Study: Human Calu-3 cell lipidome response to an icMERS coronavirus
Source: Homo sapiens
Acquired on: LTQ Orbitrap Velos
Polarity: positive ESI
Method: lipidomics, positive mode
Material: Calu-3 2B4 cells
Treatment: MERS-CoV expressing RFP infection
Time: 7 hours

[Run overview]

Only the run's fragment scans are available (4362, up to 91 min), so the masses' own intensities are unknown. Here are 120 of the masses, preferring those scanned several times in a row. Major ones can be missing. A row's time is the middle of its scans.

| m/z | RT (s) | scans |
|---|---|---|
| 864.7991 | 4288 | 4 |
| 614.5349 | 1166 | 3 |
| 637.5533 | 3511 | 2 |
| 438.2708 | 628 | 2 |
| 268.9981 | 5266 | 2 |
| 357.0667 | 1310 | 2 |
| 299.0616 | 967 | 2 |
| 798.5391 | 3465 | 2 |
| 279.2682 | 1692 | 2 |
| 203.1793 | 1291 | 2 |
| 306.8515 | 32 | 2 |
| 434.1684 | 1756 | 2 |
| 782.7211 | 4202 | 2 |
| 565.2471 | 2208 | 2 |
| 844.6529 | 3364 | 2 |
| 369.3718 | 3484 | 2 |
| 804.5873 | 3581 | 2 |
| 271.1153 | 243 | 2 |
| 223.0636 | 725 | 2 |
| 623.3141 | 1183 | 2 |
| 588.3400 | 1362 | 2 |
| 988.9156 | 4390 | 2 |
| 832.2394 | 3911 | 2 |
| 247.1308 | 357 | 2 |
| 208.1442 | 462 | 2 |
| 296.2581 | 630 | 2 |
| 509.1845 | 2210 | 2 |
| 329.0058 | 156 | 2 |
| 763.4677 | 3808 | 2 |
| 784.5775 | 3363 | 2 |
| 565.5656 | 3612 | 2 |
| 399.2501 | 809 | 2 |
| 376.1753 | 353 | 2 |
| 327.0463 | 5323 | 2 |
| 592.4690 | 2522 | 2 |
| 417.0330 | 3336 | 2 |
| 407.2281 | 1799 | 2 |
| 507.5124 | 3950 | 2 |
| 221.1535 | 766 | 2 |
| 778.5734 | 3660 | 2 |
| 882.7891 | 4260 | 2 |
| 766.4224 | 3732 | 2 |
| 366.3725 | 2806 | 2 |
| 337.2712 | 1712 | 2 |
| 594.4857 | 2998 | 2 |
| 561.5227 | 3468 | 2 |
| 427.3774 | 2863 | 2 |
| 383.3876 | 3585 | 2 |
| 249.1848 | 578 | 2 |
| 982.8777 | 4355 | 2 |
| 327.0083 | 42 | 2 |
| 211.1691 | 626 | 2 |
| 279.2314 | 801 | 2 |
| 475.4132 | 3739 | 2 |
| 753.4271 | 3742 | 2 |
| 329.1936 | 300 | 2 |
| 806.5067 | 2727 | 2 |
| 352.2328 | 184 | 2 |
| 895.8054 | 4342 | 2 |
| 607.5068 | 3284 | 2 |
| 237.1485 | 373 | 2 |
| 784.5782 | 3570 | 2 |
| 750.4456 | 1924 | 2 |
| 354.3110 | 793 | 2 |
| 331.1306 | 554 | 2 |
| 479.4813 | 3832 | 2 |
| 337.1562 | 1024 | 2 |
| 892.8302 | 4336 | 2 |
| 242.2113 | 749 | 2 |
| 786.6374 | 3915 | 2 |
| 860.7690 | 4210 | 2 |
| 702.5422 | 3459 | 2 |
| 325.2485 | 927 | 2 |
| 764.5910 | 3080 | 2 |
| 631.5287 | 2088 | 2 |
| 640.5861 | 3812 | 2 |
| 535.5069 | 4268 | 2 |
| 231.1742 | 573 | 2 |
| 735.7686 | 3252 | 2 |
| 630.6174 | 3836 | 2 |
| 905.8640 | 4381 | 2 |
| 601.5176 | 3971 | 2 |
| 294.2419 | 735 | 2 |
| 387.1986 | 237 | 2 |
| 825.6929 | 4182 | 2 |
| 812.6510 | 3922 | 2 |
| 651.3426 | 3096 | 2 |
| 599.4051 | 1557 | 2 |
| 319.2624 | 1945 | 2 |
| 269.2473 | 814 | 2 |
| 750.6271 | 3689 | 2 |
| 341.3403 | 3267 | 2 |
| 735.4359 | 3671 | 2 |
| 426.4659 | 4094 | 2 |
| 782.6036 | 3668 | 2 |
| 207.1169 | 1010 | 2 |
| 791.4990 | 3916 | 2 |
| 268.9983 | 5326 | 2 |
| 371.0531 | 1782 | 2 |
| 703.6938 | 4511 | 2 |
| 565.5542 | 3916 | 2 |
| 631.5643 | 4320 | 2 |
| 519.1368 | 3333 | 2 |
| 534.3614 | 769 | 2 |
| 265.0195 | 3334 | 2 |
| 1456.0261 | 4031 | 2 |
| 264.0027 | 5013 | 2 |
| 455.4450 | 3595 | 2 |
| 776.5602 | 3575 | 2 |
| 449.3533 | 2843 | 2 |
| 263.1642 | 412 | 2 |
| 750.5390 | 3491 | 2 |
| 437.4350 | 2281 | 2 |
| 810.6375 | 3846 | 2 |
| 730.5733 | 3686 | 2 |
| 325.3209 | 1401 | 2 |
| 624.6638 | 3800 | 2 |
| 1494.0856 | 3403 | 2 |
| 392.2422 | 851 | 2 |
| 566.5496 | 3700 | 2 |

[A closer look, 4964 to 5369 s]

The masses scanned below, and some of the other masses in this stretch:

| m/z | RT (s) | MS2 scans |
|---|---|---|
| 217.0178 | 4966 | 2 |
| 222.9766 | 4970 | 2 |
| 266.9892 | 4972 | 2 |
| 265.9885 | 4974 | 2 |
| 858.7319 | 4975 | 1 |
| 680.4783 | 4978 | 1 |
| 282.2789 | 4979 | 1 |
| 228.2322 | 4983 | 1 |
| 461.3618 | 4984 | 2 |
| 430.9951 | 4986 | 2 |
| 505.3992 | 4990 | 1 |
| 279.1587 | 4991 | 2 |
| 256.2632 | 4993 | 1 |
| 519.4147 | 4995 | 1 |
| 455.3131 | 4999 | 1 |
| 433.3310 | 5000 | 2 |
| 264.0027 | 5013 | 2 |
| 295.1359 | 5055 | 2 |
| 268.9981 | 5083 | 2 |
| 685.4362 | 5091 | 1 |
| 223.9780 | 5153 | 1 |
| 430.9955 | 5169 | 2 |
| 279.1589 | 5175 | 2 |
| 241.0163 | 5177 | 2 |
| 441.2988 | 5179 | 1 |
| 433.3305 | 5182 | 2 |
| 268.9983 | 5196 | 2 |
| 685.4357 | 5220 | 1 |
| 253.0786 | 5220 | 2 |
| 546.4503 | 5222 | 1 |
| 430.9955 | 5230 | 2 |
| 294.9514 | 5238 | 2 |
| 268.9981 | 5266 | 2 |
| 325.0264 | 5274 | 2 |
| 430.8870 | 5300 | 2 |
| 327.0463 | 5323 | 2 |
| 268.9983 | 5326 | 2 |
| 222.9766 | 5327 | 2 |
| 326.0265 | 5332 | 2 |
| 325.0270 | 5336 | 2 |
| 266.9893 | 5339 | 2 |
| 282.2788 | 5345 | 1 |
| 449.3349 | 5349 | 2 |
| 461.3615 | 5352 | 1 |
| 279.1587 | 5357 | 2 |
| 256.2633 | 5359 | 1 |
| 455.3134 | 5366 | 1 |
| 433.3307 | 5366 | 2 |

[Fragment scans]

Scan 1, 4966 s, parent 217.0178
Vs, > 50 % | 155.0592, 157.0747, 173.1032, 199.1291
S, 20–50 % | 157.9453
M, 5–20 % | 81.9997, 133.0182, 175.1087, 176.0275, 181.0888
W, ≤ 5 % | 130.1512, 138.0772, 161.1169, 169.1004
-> Neutral losses: C3H9N to 157.9453.

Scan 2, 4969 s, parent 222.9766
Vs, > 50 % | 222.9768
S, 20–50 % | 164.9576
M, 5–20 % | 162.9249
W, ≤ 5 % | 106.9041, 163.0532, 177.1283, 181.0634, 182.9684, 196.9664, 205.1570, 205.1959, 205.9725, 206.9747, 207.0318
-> Reads as inorganic or metal-containing ion. Confidence 0.80.

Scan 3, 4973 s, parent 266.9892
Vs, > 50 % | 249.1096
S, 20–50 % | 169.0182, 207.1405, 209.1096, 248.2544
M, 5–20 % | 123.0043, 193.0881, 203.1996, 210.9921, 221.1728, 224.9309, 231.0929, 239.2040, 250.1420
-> Reads as inorganic or metal-containing ion. A better scan would help confirm this. Confidence 0.78.

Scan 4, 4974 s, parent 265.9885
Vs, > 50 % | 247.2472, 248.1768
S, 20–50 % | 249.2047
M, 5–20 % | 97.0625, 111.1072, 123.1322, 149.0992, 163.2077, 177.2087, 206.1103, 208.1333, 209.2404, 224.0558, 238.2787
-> Reads as inorganic or metal-containing ion. A better scan would help confirm this. Confidence 0.78.

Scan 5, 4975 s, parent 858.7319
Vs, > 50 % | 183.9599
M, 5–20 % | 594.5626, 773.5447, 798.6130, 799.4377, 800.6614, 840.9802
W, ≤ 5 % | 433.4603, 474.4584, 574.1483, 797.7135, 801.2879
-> Tentative composition C50H101NO7P+. Another ion of the same compound would help confirm this. Some main peaks are unassigned, so the spectrum may be mixed.

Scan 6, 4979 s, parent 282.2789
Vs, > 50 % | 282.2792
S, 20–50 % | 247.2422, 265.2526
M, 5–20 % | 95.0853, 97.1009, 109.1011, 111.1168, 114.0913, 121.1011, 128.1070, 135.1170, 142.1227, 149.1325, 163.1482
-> A weak lead: FA 18:1 amide, C18H35NO, [M+H]+. Confidence 0.61.
Assigned peaks: 95.0853 C7H11+; 97.1009 C7H13+; 109.1011 C8H13+; 111.1168 C8H15+; 114.0913 C6H12NO+; 121.1011 C9H13+; 128.1070 C7H14NO+; 135.1170 C10H15+; 142.1227 C8H16NO+; 149.1325 C11H17+; 247.2422 C18H31+ loss of H2O + NH3; 265.2526 C18H33O+ loss of NH3; 282.2792 C18H36NO+ (precursor)

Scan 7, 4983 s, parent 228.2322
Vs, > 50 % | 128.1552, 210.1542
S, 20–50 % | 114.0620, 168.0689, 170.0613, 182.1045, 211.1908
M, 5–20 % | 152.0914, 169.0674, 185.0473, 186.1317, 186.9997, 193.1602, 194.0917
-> Tentative composition C14H30NO+. Some main peaks are unassigned, so the spectrum may be mixed.

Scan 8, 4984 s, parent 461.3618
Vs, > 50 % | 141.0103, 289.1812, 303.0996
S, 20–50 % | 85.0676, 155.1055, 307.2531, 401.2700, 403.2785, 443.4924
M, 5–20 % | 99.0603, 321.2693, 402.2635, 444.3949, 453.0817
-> Tentative composition C29H49O4+. Some main peaks are unassigned, so the spectrum may be mixed.

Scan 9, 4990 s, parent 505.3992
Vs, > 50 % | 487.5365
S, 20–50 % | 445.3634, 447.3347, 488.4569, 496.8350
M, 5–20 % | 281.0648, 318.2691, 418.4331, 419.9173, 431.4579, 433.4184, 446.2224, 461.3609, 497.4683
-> Tentative composition C30H53N2O4+. A better scan would help confirm this.

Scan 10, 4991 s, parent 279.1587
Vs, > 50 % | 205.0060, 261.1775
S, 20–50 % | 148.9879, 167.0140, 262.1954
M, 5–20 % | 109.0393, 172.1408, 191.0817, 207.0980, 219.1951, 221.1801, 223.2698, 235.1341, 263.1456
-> Composition C16H23O4+; not identified further. A better scan would help confirm this. Some main peaks are unassigned, so the spectrum may be mixed.

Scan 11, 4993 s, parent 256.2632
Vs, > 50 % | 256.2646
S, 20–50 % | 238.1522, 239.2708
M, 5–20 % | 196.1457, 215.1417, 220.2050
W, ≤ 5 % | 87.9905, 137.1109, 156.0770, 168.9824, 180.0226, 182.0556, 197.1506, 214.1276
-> Tentative composition C16H34NO+. A better scan would help confirm this.

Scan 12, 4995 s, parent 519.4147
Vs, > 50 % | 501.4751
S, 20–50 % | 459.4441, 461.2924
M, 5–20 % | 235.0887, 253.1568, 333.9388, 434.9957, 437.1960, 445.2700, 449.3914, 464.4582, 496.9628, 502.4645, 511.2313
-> Tentative composition C31H55N2O4+. A better scan would help confirm this.

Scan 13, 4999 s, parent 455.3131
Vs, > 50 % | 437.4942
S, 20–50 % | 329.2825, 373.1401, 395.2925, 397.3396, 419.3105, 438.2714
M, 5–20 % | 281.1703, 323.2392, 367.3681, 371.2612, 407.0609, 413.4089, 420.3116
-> Tentative composition C27H44NaO4+. Another ion of the same compound would help confirm this.

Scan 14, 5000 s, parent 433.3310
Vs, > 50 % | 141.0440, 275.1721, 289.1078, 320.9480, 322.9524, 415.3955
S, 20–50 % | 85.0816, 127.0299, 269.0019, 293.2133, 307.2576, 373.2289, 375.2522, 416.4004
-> Tentative composition C27H45O4+. A better scan would help confirm this. Some main peaks are unassigned, so the spectrum may be mixed.

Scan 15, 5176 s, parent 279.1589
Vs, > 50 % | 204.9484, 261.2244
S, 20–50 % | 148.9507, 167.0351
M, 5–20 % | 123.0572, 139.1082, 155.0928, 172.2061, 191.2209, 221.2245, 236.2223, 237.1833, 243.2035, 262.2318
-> Composition C16H23O4+; not identified further. A better scan would help confirm this. Some main peaks are unassigned, so the spectrum may be mixed.

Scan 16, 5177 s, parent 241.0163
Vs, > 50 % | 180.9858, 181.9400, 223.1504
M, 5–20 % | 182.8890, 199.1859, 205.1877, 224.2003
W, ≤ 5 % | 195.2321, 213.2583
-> Reads as inorganic or metal-containing ion. A better scan would help confirm this. Confidence 0.78.

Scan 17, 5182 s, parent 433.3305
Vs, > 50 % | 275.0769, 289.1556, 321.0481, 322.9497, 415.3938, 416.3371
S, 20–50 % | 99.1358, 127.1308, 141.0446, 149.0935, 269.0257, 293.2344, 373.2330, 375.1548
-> Tentative composition C27H45O4+. A better scan would help confirm this. Some main peaks are unassigned, so the spectrum may be mixed.

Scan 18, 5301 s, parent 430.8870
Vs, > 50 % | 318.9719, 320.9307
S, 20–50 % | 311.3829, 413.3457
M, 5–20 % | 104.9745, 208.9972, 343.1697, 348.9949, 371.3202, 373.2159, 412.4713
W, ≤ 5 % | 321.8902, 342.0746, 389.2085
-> Reads as inorganic or metal-containing ion. A better scan would help confirm this. Confidence 0.78.

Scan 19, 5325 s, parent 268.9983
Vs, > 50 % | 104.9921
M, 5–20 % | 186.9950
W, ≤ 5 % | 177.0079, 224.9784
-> Likely salt cluster ion: C6H9O6Na4+. Confidence 0.97.

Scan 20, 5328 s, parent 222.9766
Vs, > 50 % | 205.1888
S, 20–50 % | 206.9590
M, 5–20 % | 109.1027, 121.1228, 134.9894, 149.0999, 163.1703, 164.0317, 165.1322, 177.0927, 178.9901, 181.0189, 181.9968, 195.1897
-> Reads as inorganic or metal-containing ion. A better scan would help confirm this. Confidence 0.78.

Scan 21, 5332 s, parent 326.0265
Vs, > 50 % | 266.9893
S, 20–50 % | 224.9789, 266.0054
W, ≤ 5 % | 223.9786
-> Neutral losses: C2H4O2 to 266.0054. Ranked ion formulas (unconfirmed): C14H7F3NO5+, score 0.34; C12H12N3O4S2+, score 0.31.

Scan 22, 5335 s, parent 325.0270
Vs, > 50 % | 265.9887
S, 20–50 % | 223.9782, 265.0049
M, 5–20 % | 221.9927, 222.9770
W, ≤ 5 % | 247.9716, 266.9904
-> Reads as metal adduct ion. Confidence 0.52.

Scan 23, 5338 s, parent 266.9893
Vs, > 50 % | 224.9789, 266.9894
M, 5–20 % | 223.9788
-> Reads as inorganic or metal-containing ion. Confidence 0.80.

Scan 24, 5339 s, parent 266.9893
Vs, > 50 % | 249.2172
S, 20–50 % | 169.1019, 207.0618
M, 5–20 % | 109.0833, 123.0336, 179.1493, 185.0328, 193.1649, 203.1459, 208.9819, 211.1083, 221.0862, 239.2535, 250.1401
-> Reads as inorganic or metal-containing ion. A better scan would help confirm this. Confidence 0.78.

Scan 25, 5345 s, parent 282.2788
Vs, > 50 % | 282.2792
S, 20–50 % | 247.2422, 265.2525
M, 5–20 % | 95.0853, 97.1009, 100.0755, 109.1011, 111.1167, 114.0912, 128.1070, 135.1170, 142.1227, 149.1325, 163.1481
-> A weak lead: FA 18:1 amide, C18H35NO, [M+H]+. Confidence 0.61.
Assigned peaks: 95.0853 C7H11+; 97.1009 C7H13+; 100.0755 C5H10NO+; 109.1011 C8H13+; 111.1167 C8H15+; 114.0912 C6H12NO+; 128.1070 C7H14NO+; 135.1170 C10H15+; 142.1227 C8H16NO+; 149.1325 C11H17+; 247.2422 C18H31+ loss of H2O + NH3; 265.2525 C18H33O+ loss of NH3; 282.2792 C18H36NO+ (precursor)

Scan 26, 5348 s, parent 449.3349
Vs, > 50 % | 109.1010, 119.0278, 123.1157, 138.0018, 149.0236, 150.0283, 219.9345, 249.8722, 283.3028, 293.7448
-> Tentative composition C26H45N2O4+. A better scan would help confirm this.

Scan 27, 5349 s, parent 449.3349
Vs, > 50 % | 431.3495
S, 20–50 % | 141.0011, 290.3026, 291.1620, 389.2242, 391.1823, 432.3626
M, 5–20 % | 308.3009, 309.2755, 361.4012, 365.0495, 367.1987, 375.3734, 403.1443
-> Tentative composition C26H45N2O4+. A better scan would help confirm this. Some main peaks are unassigned, so the spectrum may be mixed.

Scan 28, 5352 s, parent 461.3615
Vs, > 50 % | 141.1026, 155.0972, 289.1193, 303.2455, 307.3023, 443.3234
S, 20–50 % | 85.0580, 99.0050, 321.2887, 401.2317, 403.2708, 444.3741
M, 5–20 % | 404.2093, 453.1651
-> Tentative composition C29H49O4+. A better scan would help confirm this. Some main peaks are unassigned, so the spectrum may be mixed.

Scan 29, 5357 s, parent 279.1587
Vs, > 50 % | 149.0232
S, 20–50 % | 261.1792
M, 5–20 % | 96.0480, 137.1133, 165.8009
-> C16H23O4+; most likely C16H22O4 as [M+H]+. No structure assigned. Confidence 0.77. Class: Benzene and substituted derivatives.
Assigned peaks: 149.0232 C8H5O3+
Structure candidates for C16H22O4 [M+H]+, most likely first: 0.26 Octyl hydrogen phthalate, CCCCCCCCOC(=O)c1ccccc1C(=O)O; 0.04 MEHP, CCCCC(CC)COC(=O)c1ccccc1C(=O)O; 0.04 Diisobutyl phthalate, CC(C)COC(=O)c1ccccc1C(=O)OCC(C)C; 0.04 Dibutyl phthalate, CCCCOC(=O)c1ccccc1C(=O)OCCCC; 0.62 none of these

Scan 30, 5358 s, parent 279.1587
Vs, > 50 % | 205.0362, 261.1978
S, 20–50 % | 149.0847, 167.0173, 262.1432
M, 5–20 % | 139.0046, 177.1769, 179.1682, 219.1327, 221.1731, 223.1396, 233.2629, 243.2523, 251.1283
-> Composition C16H23O4+; not identified further. A better scan would help confirm this. Some main peaks are unassigned, so the spectrum may be mixed.

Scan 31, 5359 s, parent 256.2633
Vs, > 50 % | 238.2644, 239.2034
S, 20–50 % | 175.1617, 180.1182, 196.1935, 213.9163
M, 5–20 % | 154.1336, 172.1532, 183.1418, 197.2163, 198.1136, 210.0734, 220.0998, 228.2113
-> Tentative composition C16H34NO+. A better scan would help confirm this. Some main peaks are unassigned, so the spectrum may be mixed.

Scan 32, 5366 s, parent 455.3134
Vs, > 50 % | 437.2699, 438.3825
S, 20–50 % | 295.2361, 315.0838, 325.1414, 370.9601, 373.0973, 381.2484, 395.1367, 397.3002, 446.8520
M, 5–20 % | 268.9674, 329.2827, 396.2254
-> Tentative composition C27H44NaO4+. Another ion of the same compound would help confirm this.

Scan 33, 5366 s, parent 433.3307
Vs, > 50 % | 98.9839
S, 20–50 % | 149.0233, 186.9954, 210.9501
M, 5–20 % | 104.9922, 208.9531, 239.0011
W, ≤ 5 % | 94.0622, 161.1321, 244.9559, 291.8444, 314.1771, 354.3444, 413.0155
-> Tentative composition C27H45O4+. A better scan would help confirm this. Some main peaks are unassigned, so the spectrum may be mixed.

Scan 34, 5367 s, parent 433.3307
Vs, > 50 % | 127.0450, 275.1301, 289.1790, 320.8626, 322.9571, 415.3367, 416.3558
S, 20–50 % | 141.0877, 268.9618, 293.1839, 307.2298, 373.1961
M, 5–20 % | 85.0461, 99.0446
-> Tentative composition C27H45O4+. Some main peaks are unassigned, so the spectrum may be mixed.

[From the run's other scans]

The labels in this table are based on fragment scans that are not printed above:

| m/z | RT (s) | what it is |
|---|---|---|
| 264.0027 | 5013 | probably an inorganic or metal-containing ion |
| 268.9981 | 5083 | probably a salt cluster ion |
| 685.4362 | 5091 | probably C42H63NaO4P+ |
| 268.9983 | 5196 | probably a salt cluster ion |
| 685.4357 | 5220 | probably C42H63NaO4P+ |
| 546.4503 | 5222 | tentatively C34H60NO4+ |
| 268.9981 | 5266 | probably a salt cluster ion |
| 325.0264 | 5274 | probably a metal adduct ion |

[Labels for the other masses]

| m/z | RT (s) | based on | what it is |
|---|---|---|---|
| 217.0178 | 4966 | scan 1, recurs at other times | no label (perhaps background, or a peak's tail) |
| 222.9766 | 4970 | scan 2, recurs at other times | probably an inorganic or metal-containing ion (perhaps background, or a peak's tail) |
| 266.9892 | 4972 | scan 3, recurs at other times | probably an inorganic or metal-containing ion (perhaps background, or a peak's tail) |
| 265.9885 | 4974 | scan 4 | probably an inorganic or metal-containing ion |
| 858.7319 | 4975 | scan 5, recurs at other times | tentatively C50H101NO7P+ (the spectrum may be mixed) (perhaps background, or a peak's tail) |
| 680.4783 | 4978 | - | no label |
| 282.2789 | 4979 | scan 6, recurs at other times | tentatively FA 18:1 amide, C18H35NO [M+H]+, usually a lab contaminant (perhaps background, or a peak's tail) |
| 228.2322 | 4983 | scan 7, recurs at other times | tentatively C14H30NO+ (the spectrum may be mixed) (perhaps background, or a peak's tail) |
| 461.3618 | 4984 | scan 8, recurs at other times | tentatively C29H49O4+ (the spectrum may be mixed) (perhaps background, or a peak's tail) |
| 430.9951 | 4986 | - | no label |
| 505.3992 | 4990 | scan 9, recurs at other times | tentatively C30H53N2O4+ (perhaps background, or a peak's tail) |
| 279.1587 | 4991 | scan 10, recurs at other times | probably C16H23O4+ (the spectrum may be mixed) (perhaps background, or a peak's tail) |
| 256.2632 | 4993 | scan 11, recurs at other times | tentatively C16H34NO+ (perhaps background, or a peak's tail) |
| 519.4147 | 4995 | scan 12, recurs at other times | tentatively C31H55N2O4+ (perhaps background, or a peak's tail) |
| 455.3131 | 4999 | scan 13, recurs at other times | tentatively C27H44NaO4+ (perhaps background, or a peak's tail) |
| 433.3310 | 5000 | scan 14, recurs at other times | tentatively C27H45O4+ (the spectrum may be mixed) (perhaps background, or a peak's tail) |
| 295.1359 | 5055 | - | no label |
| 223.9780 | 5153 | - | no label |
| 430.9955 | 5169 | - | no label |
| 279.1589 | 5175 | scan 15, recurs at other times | probably C16H23O4+ (the spectrum may be mixed) (perhaps background, or a peak's tail) |
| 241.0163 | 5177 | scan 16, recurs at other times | probably an inorganic or metal-containing ion (perhaps background, or a peak's tail) |
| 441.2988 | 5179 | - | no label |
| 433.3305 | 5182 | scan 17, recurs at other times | tentatively C27H45O4+ (the spectrum may be mixed) (perhaps background, or a peak's tail) |
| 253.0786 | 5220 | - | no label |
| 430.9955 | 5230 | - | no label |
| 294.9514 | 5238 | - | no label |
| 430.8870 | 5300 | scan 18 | probably an inorganic or metal-containing ion |
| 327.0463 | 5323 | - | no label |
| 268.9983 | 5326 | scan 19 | probably a salt cluster ion |
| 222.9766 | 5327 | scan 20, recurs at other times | probably an inorganic or metal-containing ion (perhaps background, or a peak's tail) |
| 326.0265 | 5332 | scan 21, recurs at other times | no label (perhaps background, or a peak's tail) |
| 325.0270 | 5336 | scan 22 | probably a metal adduct ion |
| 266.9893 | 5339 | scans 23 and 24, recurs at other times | probably an inorganic or metal-containing ion (perhaps background, or a peak's tail) |
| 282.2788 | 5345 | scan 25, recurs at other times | tentatively FA 18:1 amide, C18H35NO [M+H]+, usually a lab contaminant (perhaps background, or a peak's tail) |
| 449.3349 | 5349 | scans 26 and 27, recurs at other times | tentatively C26H45N2O4+ (perhaps background, or a peak's tail) |
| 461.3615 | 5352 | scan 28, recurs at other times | tentatively C29H49O4+ (the spectrum may be mixed) (perhaps background, or a peak's tail) |
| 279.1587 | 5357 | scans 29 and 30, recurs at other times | probably C16H22O4 [M+H]+ (perhaps background, or a peak's tail) |
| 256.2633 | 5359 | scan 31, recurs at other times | tentatively C16H34NO+ (the spectrum may be mixed) (perhaps background, or a peak's tail) |
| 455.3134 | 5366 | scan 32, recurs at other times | tentatively C27H44NaO4+ (perhaps background, or a peak's tail) |
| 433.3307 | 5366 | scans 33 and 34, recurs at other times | tentatively C27H45O4+ (the spectrum may be mixed) (perhaps background, or a peak's tail) |